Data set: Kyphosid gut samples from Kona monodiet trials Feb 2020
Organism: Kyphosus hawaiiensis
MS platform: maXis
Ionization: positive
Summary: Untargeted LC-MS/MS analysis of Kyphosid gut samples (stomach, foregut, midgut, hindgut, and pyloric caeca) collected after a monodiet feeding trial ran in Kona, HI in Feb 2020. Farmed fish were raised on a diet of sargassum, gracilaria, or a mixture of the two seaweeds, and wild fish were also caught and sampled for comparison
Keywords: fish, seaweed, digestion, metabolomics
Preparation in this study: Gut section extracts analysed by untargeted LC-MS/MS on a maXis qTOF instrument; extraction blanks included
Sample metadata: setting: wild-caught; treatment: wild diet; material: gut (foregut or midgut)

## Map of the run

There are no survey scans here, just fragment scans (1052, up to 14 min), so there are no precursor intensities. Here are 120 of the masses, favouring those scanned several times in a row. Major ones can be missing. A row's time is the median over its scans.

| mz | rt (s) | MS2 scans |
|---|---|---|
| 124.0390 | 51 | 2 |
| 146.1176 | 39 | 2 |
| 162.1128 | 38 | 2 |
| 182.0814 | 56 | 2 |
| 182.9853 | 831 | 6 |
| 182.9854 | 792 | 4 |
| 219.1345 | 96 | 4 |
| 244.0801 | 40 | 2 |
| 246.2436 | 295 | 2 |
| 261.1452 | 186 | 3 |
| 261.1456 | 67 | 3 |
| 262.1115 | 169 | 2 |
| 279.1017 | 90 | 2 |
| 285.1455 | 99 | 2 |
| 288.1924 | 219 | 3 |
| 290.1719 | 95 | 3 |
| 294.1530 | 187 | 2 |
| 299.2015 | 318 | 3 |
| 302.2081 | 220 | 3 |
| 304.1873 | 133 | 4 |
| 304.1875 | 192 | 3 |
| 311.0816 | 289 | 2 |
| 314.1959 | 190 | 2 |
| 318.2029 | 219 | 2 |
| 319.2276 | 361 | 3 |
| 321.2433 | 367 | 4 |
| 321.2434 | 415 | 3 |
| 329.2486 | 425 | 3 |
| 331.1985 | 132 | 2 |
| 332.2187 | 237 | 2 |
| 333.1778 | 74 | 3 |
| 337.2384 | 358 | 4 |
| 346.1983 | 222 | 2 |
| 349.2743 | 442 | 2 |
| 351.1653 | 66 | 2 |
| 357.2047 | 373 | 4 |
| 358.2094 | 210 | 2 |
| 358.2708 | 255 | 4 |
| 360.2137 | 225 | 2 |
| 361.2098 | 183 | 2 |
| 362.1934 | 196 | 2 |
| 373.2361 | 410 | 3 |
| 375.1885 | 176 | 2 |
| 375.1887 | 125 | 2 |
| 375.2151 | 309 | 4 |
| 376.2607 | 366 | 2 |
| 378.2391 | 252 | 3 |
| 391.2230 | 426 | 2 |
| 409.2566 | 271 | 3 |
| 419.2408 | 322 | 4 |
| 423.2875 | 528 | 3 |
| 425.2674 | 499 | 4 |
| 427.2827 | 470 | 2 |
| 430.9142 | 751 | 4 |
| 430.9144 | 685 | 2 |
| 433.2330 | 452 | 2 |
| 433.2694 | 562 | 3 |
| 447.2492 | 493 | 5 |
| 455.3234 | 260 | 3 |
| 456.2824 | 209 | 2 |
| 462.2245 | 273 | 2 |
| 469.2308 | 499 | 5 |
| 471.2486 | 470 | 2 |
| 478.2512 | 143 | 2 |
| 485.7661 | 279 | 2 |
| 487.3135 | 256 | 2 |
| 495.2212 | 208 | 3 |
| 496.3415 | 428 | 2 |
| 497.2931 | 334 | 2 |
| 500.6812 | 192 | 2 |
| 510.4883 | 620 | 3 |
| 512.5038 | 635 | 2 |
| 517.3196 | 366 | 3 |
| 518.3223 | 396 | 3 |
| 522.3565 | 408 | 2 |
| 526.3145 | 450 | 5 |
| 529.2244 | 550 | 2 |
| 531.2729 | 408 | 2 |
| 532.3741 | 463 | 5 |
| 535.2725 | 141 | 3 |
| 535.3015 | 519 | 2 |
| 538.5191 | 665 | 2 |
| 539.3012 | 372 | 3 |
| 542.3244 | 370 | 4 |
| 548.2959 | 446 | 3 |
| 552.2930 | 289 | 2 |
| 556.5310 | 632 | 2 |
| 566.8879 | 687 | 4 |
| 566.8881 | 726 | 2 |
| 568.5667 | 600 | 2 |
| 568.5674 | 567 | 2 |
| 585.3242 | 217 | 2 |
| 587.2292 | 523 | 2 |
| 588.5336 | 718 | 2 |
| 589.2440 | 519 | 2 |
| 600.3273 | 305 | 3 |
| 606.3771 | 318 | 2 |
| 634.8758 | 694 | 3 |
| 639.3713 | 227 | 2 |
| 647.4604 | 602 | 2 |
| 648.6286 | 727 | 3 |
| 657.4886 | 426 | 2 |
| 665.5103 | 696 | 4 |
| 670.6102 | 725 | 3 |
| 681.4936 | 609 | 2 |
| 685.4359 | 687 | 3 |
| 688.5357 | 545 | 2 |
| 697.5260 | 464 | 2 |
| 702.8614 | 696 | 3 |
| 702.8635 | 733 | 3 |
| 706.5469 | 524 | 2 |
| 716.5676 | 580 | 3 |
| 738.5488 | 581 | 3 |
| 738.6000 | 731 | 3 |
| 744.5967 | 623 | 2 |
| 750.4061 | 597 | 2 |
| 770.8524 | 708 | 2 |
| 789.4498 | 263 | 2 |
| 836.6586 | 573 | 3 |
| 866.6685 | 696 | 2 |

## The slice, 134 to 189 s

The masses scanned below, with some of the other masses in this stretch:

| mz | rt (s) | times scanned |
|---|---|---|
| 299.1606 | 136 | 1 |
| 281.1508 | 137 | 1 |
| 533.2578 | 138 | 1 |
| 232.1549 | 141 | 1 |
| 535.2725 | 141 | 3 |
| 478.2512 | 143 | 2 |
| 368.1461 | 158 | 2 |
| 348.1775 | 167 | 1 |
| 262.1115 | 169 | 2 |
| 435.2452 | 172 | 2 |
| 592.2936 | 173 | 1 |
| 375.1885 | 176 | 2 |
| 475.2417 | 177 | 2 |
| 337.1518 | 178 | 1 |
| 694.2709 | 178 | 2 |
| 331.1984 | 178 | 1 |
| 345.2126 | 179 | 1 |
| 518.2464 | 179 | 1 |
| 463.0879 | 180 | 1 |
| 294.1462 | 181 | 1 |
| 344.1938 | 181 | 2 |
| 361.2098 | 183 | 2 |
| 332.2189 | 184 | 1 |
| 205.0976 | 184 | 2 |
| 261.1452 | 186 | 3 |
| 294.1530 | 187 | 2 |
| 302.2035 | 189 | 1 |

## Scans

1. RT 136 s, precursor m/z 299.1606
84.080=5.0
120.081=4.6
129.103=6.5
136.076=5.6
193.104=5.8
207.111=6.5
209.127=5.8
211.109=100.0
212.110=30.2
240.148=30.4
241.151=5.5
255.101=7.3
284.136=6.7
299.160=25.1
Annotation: The ion is C14H23N2O5+. Another ion of the same compound would help confirm this.

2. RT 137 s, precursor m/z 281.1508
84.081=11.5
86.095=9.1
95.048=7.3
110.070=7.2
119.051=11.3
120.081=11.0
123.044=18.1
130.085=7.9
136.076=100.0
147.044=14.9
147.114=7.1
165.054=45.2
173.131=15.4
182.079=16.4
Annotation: Ion C14H21N2O4+, likely [M+H]+ of C14H20N2O4; structure open.
Annotated peaks: m/z 173.131 C13H17+; m/z 165.054 C9H9O3+; m/z 147.044 C9H7O2+; m/z 136.076 C8H10NO+; m/z 130.085 C6H12NO2+; m/z 123.044 C7H7O2+; m/z 120.081 C8H10N+; m/z 95.048 C6H7O+; m/z 84.081 C5H10N+

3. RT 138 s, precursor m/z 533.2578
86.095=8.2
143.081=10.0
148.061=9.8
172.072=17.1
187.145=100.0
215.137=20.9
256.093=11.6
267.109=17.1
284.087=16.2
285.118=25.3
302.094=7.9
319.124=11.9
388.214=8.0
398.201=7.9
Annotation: Small ions: 143.081 C6H11N2O2+, 86.095 C5H12N+.

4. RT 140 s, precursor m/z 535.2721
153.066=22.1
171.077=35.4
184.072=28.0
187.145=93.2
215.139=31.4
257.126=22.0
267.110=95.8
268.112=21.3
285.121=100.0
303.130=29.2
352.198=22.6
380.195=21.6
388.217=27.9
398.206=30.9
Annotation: Tentative composition C21H39N6O10+.
Annotated peaks: m/z 380.195 C19H28N2O6+•; m/z 303.130 C11H19N4O6+; m/z 215.139 C10H19N2O3+

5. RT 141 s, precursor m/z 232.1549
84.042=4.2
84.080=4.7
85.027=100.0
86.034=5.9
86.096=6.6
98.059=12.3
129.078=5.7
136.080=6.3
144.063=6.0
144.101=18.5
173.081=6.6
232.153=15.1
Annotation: CAR 4:0, C11H21NO4, [M+H]+; acylcarnitine by its class-specific fragments.
Annotated peaks: m/z 232.153 C11H22NO4+ precursor; m/z 173.081 C8H13O4+; m/z 144.101 C7H14NO2+; m/z 98.059 C5H8NO+; m/z 86.096 C5H12N+; m/z 85.027 C4H5O2+; m/z 84.080 C5H10N+

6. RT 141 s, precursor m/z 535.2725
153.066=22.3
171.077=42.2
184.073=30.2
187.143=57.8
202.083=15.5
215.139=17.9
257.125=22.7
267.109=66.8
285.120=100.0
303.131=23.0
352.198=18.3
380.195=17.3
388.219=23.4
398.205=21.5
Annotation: Unassigned.

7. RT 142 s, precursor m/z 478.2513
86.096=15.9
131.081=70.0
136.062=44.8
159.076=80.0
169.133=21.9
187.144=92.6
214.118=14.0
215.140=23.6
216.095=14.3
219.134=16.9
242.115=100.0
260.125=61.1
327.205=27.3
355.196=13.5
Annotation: Small ions: 131.081 C5H11N2O2+, 86.096 C5H12N+.

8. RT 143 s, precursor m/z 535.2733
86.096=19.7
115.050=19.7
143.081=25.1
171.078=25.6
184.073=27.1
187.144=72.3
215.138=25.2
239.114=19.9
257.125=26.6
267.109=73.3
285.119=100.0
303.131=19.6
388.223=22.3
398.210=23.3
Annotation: Tentative composition C21H39N6O10+.
Annotated peaks: m/z 388.223 C19H28N6O3+•; m/z 285.119 C11H17N4O5+; m/z 257.125 C10H17N4O4+; m/z 239.114 C10H15N4O3+; m/z 215.138 C10H19N2O3+; m/z 187.144 C9H19N2O2+; m/z 171.078 C10H9N3+•; m/z 143.081 C6H11N2O2+; m/z 115.050 C4H7N2O2+; m/z 86.096 C5H12N+

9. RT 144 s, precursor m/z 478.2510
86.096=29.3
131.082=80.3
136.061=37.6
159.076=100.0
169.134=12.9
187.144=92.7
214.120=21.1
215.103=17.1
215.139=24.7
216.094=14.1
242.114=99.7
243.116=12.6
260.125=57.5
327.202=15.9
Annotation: Small ions: 86.096 C5H12N+.

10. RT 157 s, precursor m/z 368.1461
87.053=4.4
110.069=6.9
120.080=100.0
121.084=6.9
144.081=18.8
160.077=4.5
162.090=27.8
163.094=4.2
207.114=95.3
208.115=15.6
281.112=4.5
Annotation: [M+H]+ of C16H21N3O7; probably Ser-Phe-Asp, NC(CO)C(=O)NC(Cc1ccccc1)C(=O)NC(CC(=O)O)C(=O)O or a near isomer.
Annotated peaks: m/z 281.112 C13H17N2O5+; m/z 162.090 C10H12NO+; m/z 144.081 C10H10N+; m/z 120.080 C8H10N+

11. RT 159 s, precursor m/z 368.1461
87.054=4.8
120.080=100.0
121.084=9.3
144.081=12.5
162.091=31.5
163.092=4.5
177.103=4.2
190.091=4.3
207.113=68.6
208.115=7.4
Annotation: [M+H]+ of C16H21N3O7; probably Ser-Phe-Asp, NC(CO)C(=O)NC(Cc1ccccc1)C(=O)NC(CC(=O)O)C(=O)O or a near isomer.
Annotated peaks: m/z 207.113 C11H15N2O2+; m/z 177.103 C10H13N2O+; m/z 162.091 C10H12NO+; m/z 144.081 C10H10N+; m/z 120.080 C8H10N+; m/z 87.054 C3H7N2O+

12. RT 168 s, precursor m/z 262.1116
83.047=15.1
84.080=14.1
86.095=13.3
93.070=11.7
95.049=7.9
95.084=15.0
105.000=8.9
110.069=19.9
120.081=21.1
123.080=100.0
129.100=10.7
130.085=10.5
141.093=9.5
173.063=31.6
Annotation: Tentative composition C11H20NO4S+.
Annotated peaks: m/z 173.063 C8H13O2S+; m/z 123.080 C8H11O+; m/z 120.081 C8H10N+; m/z 105.000 C3H5O2S+; m/z 95.049 C6H7O+; m/z 93.070 C7H9+; m/z 84.080 C5H10N+

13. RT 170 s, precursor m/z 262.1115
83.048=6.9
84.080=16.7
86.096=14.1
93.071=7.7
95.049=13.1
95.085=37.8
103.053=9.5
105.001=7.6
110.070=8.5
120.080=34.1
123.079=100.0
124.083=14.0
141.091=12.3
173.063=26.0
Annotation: Tentative composition C11H20NO4S+.
Annotated peaks: m/z 173.063 C8H13O2S+; m/z 141.091 C8H13O2+; m/z 123.079 C8H11O+; m/z 120.080 C8H10N+; m/z 105.001 C3H5O2S+; m/z 95.085 C7H11+; m/z 95.049 C6H7O+; m/z 86.096 C5H12N+; m/z 84.080 C5H10N+

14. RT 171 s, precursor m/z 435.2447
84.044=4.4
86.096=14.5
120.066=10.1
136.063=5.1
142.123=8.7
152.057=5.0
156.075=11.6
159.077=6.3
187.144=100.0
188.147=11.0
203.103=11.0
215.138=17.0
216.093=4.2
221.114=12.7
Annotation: Ion C18H35N4O8+, likely [M+H]+ of C18H34N4O8; structure open. Likely class: Polypeptides.
Annotated peaks: m/z 221.114 C8H17N2O5+; m/z 215.138 C10H19N2O3+; m/z 203.103 C8H15N2O4+; m/z 187.144 C9H19N2O2+; m/z 156.075 C6H10N3O2+; m/z 142.123 C8H16NO+; m/z 120.066 C4H10NO3+; m/z 86.096 C5H12N+; m/z 84.044 C4H6NO+
Ranked candidates for C18H34N4O8 [M+H]+: CC(C)CC(NC(=O)C(N)C(C)O)C(=O)NC(C(=O)NC(C(=O)O)C(C)O)C(C)O (in silico): 5%; CCC(C)C(NC(=O)C(N)C(C)O)C(=O)NC(C(=O)NC(C(=O)O)C(C)O)C(C)O (in silico): 5%; other: 90%

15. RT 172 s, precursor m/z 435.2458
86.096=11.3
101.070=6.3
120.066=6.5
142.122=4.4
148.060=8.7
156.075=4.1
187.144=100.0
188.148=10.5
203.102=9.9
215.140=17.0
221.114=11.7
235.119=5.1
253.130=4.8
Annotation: Ion C18H35N4O8+, likely [M+H]+ of C18H34N4O8; structure open.
Annotated peaks: m/z 235.119 C11H15N4O2+; m/z 221.114 C8H17N2O5+; m/z 215.140 C13H17N3+•; m/z 203.102 C8H15N2O4+; m/z 187.144 C9H19N2O2+; m/z 148.060 C5H10NO4+; m/z 142.122 C8H16NO+; m/z 120.066 C4H10NO3+; m/z 101.070 C4H9N2O+; m/z 86.096 C5H12N+
Ranked candidates for C18H34N4O8 [M+H]+: CC(C)CC(NC(=O)C(N)C(C)O)C(=O)NC(C(=O)NC(C(=O)O)C(C)O)C(C)O (in silico): 5%; CCC(C)C(NC(=O)C(N)C(C)O)C(=O)NC(C(=O)NC(C(=O)O)C(C)O)C(C)O (in silico): 5%; other: 90%

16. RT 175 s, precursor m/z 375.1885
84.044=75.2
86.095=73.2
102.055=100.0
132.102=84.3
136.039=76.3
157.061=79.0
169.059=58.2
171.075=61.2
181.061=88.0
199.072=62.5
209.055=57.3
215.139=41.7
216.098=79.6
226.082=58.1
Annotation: Ion C15H27N4O7+, likely [M+H]+ of C15H26N4O7; structure open.
Annotated peaks: m/z 226.082 C9H12N3O4+; m/z 215.139 C10H19N2O3+; m/z 199.072 C8H11N2O4+; m/z 181.061 C8H9N2O3+; m/z 171.075 C7H11N2O3+; m/z 169.059 C7H9N2O3+; m/z 136.039 C7H6NO2+; m/z 132.102 C6H14NO2+; m/z 102.055 C4H8NO2+; m/z 86.095 C5H12N+; m/z 84.044 C4H6NO+
Ranked candidates for C15H26N4O7 [M+H]+: Asn-Glu-Leu, CC(C)CC(NC(=O)C(CCC(=O)O)NC(=O)C(N)CC(N)=O)C(=O)O: 13%; Asn-Glu-Ile, CCC(C)C(NC(=O)C(CCC(=O)O)NC(=O)C(N)CC(N)=O)C(=O)O: 9%; other: 78%

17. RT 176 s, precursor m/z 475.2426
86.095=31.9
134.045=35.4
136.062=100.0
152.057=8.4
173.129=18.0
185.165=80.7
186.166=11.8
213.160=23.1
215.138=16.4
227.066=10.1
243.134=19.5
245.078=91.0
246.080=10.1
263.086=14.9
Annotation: Small ions: 86.095 C5H12N+.

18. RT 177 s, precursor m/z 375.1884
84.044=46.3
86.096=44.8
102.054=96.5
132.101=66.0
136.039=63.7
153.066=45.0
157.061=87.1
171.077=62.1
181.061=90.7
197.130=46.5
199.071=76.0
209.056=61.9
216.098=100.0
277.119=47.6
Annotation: Ion C15H27N4O7+, likely [M+H]+ of C15H26N4O7; structure open.
Annotated peaks: m/z 277.119 C14H17N2O4+; m/z 216.098 C8H14N3O4+; m/z 199.071 C8H11N2O4+; m/z 181.061 C8H9N2O3+; m/z 171.077 C7H11N2O3+; m/z 157.061 C6H9N2O3+; m/z 153.066 C7H9N2O2+; m/z 136.039 C7H6NO2+; m/z 132.101 C6H14NO2+; m/z 102.054 C4H8NO2+; m/z 86.096 C5H12N+; m/z 84.044 C4H6NO+
Ranked candidates for C15H26N4O7 [M+H]+: Asn-Glu-Leu, CC(C)CC(NC(=O)C(CCC(=O)O)NC(=O)C(N)CC(N)=O)C(=O)O: 13%; Asn-Glu-Ile, CCC(C)C(NC(=O)C(CCC(=O)O)NC(=O)C(N)CC(N)=O)C(=O)O: 9%; other: 78%

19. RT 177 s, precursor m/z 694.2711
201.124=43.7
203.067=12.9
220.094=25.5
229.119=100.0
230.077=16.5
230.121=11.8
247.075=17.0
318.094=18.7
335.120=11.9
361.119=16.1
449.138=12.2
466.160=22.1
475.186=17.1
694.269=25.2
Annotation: No annotation.

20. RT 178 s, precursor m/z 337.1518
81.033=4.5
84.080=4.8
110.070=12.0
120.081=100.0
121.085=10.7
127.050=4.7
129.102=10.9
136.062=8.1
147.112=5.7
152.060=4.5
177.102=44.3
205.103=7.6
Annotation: Ion C15H21N4O5+, likely [M+H]+ of C15H20N4O5; structure open.
Annotated peaks: m/z 177.102 C10H13N2O+; m/z 147.112 C6H15N2O2+; m/z 129.102 C6H13N2O+; m/z 127.050 C5H7N2O2+; m/z 120.081 C8H10N+; m/z 84.080 C5H10N+; m/z 81.033 C5H5O+
Ranked candidates for C15H20N4O5 [M+H]+: Gly-Phe-Asn, NCC(=O)NC(Cc1ccccc1)C(=O)NC(CC(N)=O)C(=O)O: 10%; other: 90%

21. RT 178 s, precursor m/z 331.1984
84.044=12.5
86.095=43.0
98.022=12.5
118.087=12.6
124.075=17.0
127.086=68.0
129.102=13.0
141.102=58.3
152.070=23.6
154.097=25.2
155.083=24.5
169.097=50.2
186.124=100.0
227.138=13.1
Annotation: [M+H]+ of C14H26N4O5; a weak lead is Asn-Val-Val, CC(C)C(NC(=O)C(NC(=O)C(N)CC(N)=O)C(C)C)C(=O)O or something close to it.
Annotated peaks: m/z 227.138 C11H19N2O3+; m/z 186.124 C8H16N3O2+; m/z 169.097 C8H13N2O2+; m/z 154.097 C7H12N3O+; m/z 152.070 C8H10NO2+; m/z 141.102 C7H13N2O+; m/z 129.102 C6H13N2O+; m/z 127.086 C6H11N2O+; m/z 124.075 C7H10NO+; m/z 86.095 C5H12N+; m/z 84.044 C4H6NO+

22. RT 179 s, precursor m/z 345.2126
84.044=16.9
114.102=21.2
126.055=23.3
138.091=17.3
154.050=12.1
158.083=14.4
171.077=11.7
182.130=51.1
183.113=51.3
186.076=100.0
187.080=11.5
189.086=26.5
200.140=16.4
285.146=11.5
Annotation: Small ions: 154.050 C7H8NO3+, 138.091 C8H12NO+, 114.102 C5H12N3+, 84.044 C4H6NO+.

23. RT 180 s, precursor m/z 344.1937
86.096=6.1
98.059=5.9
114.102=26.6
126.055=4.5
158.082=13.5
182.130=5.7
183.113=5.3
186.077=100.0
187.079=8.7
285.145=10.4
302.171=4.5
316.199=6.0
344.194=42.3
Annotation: Ion C14H26N5O5+, likely [M+H]+ of C14H25N5O5; structure open.
Annotated peaks: m/z 344.194 C14H26N5O5+ precursor; m/z 302.171 C13H24N3O5+; m/z 285.145 C13H21N2O5+; m/z 183.113 C9H15N2O2+; m/z 126.055 C6H8NO2+; m/z 114.102 C5H12N3+; m/z 98.059 C5H8NO+; m/z 86.096 C5H12N+
Ranked candidates for C14H25N5O5 [M+H]+: CC(C)C(NC(=O)C1OC1C(=O)O)C(=O)NCCCCNC(=N)N (in silico): 23%; other: 77%

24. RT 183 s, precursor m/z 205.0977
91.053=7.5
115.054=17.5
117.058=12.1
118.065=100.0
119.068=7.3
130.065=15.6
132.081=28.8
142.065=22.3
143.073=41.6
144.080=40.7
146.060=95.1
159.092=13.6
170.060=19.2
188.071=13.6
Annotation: Tryptophan, C11H12N2O2, [M+H]+, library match (level 2). SMILES NC(Cc1c[nH]c2ccccc12)C(=O)O.
Annotated peaks: m/z 188.071 C11H10NO2+; m/z 170.060 C11H8NO+; m/z 159.092 C10H11N2+ tryptophan immonium; m/z 146.060 C9H8NO+; m/z 144.080 C10H10N+; m/z 143.073 C10H9N+•; m/z 142.065 C10H8N+; m/z 132.081 C9H10N+ (*Cc1c[nH]c2ccccc12); m/z 130.065 C9H8N+ indolylmethyl (quinolinium); m/z 118.065 C8H8N+ (*c1c[nH]c2ccccc12); m/z 115.054 C9H7+; m/z 91.053 C7H7+

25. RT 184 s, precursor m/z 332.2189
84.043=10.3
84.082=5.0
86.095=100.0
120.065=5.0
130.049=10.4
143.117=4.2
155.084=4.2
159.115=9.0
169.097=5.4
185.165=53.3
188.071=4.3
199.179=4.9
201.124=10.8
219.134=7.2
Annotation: Ion C15H30N3O5+, likely [M+H]+ of C15H29N3O5; structure open.
Annotated peaks: m/z 219.134 C9H19N2O4+; m/z 185.165 C10H21N2O+; m/z 169.097 C8H13N2O2+; m/z 143.117 C7H15N2O+; m/z 130.049 C5H8NO3+; m/z 120.065 C4H10NO3+; m/z 86.095 C5H12N+
Ranked candidates for C15H29N3O5 [M+H]+: Leu-Val-Thr, CC(C)CC(N)C(=O)NC(C(=O)NC(C(=O)O)C(C)O)C(C)C: 9%; Val-Leu-Thr, CC(C)CC(NC(=O)C(N)C(C)C)C(=O)NC(C(=O)O)C(C)O: 5%; Ile-Val-Thr, CCC(C)C(N)C(=O)NC(C(=O)NC(C(=O)O)C(C)O)C(C)C: 4%; other: 82%

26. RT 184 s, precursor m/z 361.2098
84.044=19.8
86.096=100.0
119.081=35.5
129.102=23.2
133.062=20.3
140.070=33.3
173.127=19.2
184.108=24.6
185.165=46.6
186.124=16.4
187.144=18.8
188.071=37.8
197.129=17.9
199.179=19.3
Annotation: Small ions: 129.102 C6H13N2O+, 119.081 C4H11N2O2+, 86.096 C5H12N+, 84.044 C4H6NO+.

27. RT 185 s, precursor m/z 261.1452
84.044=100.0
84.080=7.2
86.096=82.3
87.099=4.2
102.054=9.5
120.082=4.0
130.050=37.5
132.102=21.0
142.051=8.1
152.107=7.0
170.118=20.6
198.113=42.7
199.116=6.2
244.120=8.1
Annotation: Putatively gamma-Glutamylleucine (C11H20N2O5, [M+H]+): CC(C)CC(NC(=O)CCC(N)C(=O)O)C(=O)O Regioisomers cannot be ruled out by MS2.
Annotated peaks: m/z 198.113 C10H16NO3+; m/z 170.118 C9H16NO2+; m/z 152.107 C9H14NO+; m/z 132.102 C6H14NO2+; m/z 130.050 C5H8NO3+; m/z 86.096 C5H12N+; m/z 84.044 C4H6NO+

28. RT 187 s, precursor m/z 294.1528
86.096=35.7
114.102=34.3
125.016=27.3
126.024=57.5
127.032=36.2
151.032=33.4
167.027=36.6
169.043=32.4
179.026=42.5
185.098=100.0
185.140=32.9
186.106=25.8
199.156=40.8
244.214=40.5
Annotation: Small ions: 114.102 C5H12N3+, 86.096 C5H12N+.

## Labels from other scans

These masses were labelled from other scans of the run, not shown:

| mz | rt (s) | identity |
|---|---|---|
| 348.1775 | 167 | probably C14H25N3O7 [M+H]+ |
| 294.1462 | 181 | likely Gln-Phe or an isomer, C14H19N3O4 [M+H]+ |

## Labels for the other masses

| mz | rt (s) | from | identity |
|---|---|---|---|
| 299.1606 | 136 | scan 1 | probably C14H23N2O5+ |
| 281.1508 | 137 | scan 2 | probably C14H20N2O4 [M+H]+ |
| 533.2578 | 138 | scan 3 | unknown |
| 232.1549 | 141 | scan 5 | CAR 4:0, C11H21NO4 [M+H]+ |
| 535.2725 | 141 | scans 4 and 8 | tentatively C21H39N6O10+ |
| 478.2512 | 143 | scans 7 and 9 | unknown |
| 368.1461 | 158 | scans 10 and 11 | likely Ser-Phe-Asp or an isomer, C16H21N3O7 [M+H]+ |
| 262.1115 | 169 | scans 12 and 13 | tentatively C11H20NO4S+ |
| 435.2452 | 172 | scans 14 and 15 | probably C18H34N4O8 [M+H]+ |
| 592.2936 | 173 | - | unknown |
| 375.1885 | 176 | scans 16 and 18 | probably C15H26N4O7 [M+H]+ |
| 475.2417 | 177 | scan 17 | unknown |
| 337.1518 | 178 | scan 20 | probably C15H20N4O5 [M+H]+ |
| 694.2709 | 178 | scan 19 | unknown |
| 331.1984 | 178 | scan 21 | tentatively Asn-Val-Val or an isomer, C14H26N4O5 [M+H]+ |
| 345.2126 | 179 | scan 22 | unknown |
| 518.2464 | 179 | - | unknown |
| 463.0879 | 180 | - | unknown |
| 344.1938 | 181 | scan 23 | probably C14H25N5O5 [M+H]+ |
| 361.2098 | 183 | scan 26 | unknown |
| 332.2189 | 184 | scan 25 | probably C15H29N3O5 [M+H]+ |
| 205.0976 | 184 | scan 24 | putatively Tryptophan, C11H12N2O2 [M+H]+ |
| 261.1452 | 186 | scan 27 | putatively gamma-Glutamylleucine or an isomer, C11H20N2O5 [M+H]+ |
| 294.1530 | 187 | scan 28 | unknown |
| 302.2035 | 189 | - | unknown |